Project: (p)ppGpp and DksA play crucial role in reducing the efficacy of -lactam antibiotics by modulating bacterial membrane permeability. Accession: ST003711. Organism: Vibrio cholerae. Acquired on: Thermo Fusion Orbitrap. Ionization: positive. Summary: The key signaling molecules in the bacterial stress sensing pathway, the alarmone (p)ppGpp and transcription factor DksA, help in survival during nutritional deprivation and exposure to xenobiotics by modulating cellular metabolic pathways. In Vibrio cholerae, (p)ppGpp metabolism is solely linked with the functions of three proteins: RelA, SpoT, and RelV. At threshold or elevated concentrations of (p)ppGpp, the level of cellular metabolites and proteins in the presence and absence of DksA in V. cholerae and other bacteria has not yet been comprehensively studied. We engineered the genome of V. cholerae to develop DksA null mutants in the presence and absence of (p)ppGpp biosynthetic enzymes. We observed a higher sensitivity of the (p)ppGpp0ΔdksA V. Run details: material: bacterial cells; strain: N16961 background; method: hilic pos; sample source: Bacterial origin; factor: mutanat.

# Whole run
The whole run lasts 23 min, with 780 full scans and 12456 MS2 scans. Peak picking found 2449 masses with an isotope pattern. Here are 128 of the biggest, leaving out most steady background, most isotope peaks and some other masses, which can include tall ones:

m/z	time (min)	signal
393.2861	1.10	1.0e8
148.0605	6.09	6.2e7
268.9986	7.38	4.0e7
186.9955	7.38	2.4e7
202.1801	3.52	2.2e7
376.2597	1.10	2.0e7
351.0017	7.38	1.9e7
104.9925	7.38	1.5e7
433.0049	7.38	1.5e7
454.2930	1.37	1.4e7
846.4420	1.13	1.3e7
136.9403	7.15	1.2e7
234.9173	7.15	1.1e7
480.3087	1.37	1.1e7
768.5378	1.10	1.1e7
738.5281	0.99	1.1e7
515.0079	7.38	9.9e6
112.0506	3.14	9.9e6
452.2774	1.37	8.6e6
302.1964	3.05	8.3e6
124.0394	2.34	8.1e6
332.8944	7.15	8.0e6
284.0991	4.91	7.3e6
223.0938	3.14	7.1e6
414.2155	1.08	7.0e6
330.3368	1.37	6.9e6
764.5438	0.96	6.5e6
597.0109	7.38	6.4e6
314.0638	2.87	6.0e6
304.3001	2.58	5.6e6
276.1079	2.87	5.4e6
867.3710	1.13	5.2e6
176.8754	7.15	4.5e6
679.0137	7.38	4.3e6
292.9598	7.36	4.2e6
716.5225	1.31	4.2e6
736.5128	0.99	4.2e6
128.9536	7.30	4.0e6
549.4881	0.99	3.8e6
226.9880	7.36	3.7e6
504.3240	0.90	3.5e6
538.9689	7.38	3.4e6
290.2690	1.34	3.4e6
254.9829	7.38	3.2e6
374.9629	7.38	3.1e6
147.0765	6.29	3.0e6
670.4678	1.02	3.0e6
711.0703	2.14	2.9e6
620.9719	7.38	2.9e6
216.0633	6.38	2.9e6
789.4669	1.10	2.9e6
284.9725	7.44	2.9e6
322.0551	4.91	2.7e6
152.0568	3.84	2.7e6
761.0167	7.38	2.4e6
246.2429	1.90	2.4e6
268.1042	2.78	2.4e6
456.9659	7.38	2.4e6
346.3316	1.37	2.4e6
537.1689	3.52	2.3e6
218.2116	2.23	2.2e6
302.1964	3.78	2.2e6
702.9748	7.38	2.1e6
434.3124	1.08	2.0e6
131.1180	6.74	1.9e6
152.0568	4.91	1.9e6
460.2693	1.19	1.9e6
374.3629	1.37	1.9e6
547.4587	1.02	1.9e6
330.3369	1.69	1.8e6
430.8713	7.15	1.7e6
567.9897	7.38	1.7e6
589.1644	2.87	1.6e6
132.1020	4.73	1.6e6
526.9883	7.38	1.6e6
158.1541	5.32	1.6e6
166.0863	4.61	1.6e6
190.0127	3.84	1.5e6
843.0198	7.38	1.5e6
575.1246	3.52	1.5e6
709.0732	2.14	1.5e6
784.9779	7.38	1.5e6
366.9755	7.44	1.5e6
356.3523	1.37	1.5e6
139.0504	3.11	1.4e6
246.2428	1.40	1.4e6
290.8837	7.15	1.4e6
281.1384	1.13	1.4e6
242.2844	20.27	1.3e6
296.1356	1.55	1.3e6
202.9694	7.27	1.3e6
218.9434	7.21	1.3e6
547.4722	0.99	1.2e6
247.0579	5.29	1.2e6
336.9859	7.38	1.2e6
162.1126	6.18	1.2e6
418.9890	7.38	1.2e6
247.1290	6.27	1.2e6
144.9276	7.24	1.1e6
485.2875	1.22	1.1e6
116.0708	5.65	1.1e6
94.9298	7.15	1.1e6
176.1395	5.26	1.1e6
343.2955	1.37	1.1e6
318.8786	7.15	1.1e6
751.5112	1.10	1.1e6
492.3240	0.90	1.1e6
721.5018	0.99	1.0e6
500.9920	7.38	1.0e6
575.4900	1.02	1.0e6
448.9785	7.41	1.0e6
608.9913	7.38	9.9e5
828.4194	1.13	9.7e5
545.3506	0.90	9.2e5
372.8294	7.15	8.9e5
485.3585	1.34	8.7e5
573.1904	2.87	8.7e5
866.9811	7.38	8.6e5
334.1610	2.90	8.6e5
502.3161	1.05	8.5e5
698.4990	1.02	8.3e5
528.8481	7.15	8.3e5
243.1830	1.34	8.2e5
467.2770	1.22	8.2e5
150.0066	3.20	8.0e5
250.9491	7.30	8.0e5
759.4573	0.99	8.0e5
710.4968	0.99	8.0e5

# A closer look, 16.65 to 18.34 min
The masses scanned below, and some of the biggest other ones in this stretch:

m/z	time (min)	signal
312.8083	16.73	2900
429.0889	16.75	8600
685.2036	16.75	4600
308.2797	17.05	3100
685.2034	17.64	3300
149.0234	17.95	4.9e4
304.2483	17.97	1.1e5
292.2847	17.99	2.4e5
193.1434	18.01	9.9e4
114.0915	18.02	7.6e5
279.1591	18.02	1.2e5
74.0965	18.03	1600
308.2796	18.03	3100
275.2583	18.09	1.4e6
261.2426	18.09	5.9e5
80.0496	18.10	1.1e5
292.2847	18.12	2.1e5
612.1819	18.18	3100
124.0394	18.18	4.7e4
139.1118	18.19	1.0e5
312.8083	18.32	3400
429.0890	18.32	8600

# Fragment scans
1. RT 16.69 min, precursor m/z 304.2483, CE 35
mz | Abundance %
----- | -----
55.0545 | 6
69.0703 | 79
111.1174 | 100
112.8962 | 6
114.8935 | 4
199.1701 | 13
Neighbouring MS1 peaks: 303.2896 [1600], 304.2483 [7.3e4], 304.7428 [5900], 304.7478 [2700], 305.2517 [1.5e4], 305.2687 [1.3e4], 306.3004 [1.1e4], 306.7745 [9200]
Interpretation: 2,2,4-Trimethyl-1,3-pentadienol diisobutyrate, CC(C)C(=O)OCC(C)(C)C(OC(=O)C(C)C)C(C)C; C16H30O4, [M+NH4]+. No standard was run. (p = 0.91).
Peaks: 55.0545: C4H7+; 69.0703: C5H9+; 111.1174: C8H15+; 199.1701: C12H23O2+
Candidates for C16H30O4 [M+NH4]+, with the chance of each: 2,2,4-Trimethyl-1,3-pentadienol diisobutyrate, CC(C)C(=O)OCC(C)(C)C(OC(=O)C(C)C)C(C)C, p=91%; none of these, p=9%

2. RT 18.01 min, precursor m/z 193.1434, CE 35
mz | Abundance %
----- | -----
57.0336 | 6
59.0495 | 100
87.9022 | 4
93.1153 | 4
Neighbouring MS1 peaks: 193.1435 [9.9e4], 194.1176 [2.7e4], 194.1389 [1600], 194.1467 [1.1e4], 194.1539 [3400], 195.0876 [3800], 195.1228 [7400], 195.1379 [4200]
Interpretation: Likely formula C9H20O4 ([M+H]+, ion C9H21O4+). (p = 0.97).
Peaks: 57.0336: C3H5O+; 59.0495: C3H7O+
Candidates for C9H20O4 [M+H]+, with the chance of each: 2-[2-(2-hydroxypropoxy)propoxy]propan-1-ol, CC(O)COC(C)COC(C)CO, p=19%; 1-[2-(2-hydroxypropoxy)propoxy]propan-2-ol, CC(O)COCC(C)OCC(C)O, p=10%; 3-[3-(3-hydroxypropoxy)propoxy]propan-1-ol, OCCCOCCCOCCCO, p=7%; none of these, p=64%

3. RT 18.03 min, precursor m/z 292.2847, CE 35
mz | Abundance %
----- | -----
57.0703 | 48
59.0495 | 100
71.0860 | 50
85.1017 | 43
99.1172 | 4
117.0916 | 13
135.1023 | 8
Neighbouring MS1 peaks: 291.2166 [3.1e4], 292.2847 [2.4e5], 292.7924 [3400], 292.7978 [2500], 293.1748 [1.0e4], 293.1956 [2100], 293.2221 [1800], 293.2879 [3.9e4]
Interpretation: Likely formula C16H34O3 ([M+NH4]+, ion C16H38NO3+). (p = 0.95).
Peaks: 57.0703: C4H9+; 59.0495: C3H7O+; 71.0860: C5H11+; 85.1017: C6H13+; 99.1172: C7H15+; 117.0916: C6H13O2+; 135.1023: C6H15O3+

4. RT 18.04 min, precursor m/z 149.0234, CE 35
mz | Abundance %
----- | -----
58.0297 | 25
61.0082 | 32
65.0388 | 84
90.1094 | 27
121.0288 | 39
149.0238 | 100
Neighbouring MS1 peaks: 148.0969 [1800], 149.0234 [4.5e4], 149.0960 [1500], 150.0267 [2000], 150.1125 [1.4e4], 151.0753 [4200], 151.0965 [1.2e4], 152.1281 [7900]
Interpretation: The ion is C8H5O3+. May be an in-source fragment. (p = 0.98).
Peaks: 65.0388: C5H5+; 121.0288: C7H5O2+; 149.0238: C8H5O3+ precursor

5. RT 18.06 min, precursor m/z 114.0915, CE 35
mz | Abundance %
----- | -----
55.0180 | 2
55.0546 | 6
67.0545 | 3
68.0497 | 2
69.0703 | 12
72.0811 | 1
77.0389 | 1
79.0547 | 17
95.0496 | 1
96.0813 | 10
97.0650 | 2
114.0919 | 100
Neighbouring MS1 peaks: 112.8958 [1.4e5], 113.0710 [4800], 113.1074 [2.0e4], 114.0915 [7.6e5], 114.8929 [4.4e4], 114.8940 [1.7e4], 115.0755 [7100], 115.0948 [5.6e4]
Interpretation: The ion is C6H12NO+. (p = 1.00).
Peaks: 55.0180: C3H3O+; 55.0546: C4H7+; 67.0545: C5H7+; 68.0497: C4H6N+; 69.0703: C5H9+; 72.0811: C4H10N+; 79.0547: C6H7+; 96.0813: C6H10N+; 97.0650: C6H9O+; 114.0919: C6H12NO+ precursor

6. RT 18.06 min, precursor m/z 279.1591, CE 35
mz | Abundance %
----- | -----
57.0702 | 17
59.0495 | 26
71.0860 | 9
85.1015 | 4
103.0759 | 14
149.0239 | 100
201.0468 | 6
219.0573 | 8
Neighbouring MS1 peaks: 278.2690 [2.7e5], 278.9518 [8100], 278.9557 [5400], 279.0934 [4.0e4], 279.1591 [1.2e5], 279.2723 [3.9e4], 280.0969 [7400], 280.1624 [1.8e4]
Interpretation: Likely formula C16H22O4 ([M+H]+, ion C16H23O4+). (p = 1.00). Likely class: Benzene and substituted derivatives.
Peaks: 57.0702: C4H9+; 59.0495: C3H7O+; 71.0860: C5H11+; 85.1015: C6H13+; 103.0759: C5H11O2+; 149.0239: C8H5O3+

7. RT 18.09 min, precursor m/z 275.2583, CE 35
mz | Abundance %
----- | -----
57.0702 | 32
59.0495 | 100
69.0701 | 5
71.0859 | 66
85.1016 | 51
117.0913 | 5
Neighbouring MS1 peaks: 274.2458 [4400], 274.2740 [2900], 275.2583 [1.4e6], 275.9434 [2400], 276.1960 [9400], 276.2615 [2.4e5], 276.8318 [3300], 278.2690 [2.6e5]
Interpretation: Likely formula C16H34O3 ([M+H]+, ion C16H35O3+). (p = 0.99).
Peaks: 57.0702: C4H9+; 59.0495: C3H7O+; 69.0701: C5H9+; 71.0859: C5H11+; 85.1016: C6H13+; 117.0913: C6H13O2+
Candidates for C16H34O3 [M+H]+, with the chance of each: 1-(1-decoxypropan-2-yloxy)propan-2-ol, CCCCCCCCCCOCC(C)OCC(C)O, p=11%; CC(C)CCCC(C)CCOCC(C)OCC(C)O (in silico), p=8%; none of these, p=81%

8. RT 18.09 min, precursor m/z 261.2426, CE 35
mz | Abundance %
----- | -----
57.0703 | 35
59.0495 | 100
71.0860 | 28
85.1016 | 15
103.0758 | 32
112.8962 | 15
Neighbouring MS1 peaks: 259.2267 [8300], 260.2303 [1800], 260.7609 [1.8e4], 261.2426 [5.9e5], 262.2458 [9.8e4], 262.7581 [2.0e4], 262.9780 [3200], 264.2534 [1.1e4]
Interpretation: Likely formula C15H32O3 ([M+H]+, ion C15H33O3+). (p = 0.97).
Peaks: 57.0703: C4H9+; 59.0495: C3H7O+; 71.0860: C5H11+; 85.1016: C6H13+; 103.0758: C5H11O2+
Candidates for C15H32O3 [M+H]+, with the chance of each: 1-[2-(2-methoxyethoxy)ethoxy]decane, CCCCCCCCCCOCCOCCOC, p=45%; none of these, p=55%

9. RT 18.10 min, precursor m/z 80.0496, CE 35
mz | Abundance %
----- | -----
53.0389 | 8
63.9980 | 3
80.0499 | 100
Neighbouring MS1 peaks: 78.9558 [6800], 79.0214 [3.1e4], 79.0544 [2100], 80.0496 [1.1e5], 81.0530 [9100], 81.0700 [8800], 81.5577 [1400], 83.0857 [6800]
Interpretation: The ion is C5H6N+. May be an in-source fragment. (p = 0.99).
Peaks: 53.0389: C4H5+; 80.0499: C5H6N+ precursor

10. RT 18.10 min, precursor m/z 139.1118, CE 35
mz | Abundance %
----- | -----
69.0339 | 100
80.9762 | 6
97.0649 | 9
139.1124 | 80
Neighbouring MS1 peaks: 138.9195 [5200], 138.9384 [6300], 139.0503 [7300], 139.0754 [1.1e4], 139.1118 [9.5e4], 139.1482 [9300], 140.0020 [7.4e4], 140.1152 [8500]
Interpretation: The ion is C9H15O+. (p = 1.00).
Peaks: 69.0339: C4H5O+; 97.0649: C6H9O+; 139.1124: C9H15O+ precursor
Candidates for C9H14O [M+H]+, with the chance of each: Isophorone, CC1=CC(=O)CC(C)(C)C1, p=37%; 6-methyl-5-methylidenehept-2-en-4-one, C=C(C(=O)C=CC)C(C)C, p=3%; none of these, p=60%

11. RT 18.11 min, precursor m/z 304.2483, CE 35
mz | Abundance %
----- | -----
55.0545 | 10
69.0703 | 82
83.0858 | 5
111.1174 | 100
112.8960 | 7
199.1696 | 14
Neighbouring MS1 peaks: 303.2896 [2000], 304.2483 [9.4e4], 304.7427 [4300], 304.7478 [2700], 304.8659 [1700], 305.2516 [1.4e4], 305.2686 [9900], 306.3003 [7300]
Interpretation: The ion is C16H34NO4+. (p = 1.00).
Peaks: 55.0545: C4H7+; 69.0703: C5H9+; 83.0858: C6H11+; 111.1174: C8H15+; 199.1696: C12H23O2+

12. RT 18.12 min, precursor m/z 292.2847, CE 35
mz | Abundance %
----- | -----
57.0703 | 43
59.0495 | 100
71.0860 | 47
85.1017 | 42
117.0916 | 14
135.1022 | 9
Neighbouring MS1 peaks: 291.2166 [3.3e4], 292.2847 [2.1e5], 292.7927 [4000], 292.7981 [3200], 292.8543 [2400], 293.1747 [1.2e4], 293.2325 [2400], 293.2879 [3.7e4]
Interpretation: Likely formula C16H34O3 ([M+NH4]+, ion C16H38NO3+). (p = 0.95).
Peaks: 57.0703: C4H9+; 59.0495: C3H7O+; 71.0860: C5H11+; 85.1017: C6H13+; 117.0916: C6H13O2+; 135.1022: C6H15O3+

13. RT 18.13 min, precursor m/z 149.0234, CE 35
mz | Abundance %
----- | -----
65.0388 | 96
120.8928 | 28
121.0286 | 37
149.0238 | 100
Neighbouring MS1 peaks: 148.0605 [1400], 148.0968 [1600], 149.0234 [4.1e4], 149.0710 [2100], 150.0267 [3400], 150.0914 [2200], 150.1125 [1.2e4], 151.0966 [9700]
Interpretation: The ion is C8H5O3+. May be an in-source fragment. (p = 0.99).
Peaks: 65.0388: C5H5+; 121.0286: C7H5O2+; 149.0238: C8H5O3+ precursor

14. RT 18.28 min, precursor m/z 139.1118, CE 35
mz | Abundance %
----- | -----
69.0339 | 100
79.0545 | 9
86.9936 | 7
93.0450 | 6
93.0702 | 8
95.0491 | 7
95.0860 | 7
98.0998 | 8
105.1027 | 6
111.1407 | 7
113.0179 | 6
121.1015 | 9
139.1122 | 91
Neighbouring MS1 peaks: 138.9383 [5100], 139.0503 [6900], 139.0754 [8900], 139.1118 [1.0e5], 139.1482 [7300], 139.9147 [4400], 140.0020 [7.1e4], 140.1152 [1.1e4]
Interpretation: The ion is C9H15O+. (p = 1.00).
Peaks: 69.0339: C4H5O+; 79.0545: C6H7+; 93.0702: C7H9+; 95.0491: C6H7O+; 95.0860: C7H11+; 121.1015: C9H13+; 139.1122: C9H15O+ precursor

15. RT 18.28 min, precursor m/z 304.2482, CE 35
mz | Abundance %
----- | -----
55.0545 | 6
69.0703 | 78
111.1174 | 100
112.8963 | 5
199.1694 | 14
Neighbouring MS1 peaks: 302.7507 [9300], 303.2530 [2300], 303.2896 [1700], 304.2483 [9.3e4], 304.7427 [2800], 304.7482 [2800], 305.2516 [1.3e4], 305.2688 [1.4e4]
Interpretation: The ion is C16H34NO4+. (p = 1.00). Likely class: Carboxylic acids and derivatives.
Peaks: 55.0545: C4H7+; 69.0703: C5H9+; 111.1174: C8H15+; 199.1694: C12H23O2+

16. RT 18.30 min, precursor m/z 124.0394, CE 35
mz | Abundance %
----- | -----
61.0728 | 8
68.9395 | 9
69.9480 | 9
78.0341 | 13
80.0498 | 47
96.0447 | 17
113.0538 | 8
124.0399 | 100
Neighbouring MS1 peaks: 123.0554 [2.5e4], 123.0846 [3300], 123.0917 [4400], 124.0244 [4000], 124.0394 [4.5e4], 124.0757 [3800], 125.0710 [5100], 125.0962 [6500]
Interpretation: [M+H]+ of C6H5NO2; a weak lead is nicotinic acid, O=C(O)c1cccnc1 or something close to it. (p = 0.67). Likely class: Pyridines and derivatives.
Peaks: 78.0341: C5H4N+; 80.0498: C5H6N+; 96.0447: C5H6NO+; 124.0399: C6H6NO2+ precursor
Candidates for C6H5NO2 [M+H]+, with the chance of each: nicotinic acid, O=C(O)c1cccnc1, p=42%; none of these, p=58%

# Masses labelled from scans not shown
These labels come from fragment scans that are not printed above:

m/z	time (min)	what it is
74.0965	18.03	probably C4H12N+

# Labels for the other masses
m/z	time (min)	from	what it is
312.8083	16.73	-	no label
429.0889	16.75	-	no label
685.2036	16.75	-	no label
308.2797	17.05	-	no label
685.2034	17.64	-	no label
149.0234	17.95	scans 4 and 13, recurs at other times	C8H5O3+ (perhaps background, or a peak's tail)
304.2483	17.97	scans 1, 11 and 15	2,2,4-Trimethyl-1,3-pentadienol diisobutyrate, C16H30O4 [M+NH4]+, usually a lab contaminant
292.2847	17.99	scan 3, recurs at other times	probably C16H34O3 [M+NH4]+ (perhaps background, or a peak's tail)
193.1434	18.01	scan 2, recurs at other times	probably C9H20O4 [M+H]+ (perhaps background, or a peak's tail)
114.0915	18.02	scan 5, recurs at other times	C6H12NO+ (perhaps background, or a peak's tail)
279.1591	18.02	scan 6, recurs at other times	probably C16H22O4 [M+H]+ (perhaps background, or a peak's tail)
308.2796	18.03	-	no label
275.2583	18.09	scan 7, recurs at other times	probably C16H34O3 [M+H]+ (perhaps background, or a peak's tail)
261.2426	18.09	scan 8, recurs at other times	probably C15H32O3 [M+H]+ (perhaps background, or a peak's tail)
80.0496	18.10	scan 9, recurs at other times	C5H6N+ (perhaps background, or a peak's tail)
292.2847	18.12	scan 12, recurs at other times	probably C16H34O3 [M+NH4]+ (perhaps background, or a peak's tail)
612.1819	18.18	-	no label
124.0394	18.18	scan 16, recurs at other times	tentatively nicotinic acid or an isomer, C6H5NO2 [M+H]+ (perhaps background, or a peak's tail)
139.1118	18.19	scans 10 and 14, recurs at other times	C9H15O+ (perhaps background, or a peak's tail)
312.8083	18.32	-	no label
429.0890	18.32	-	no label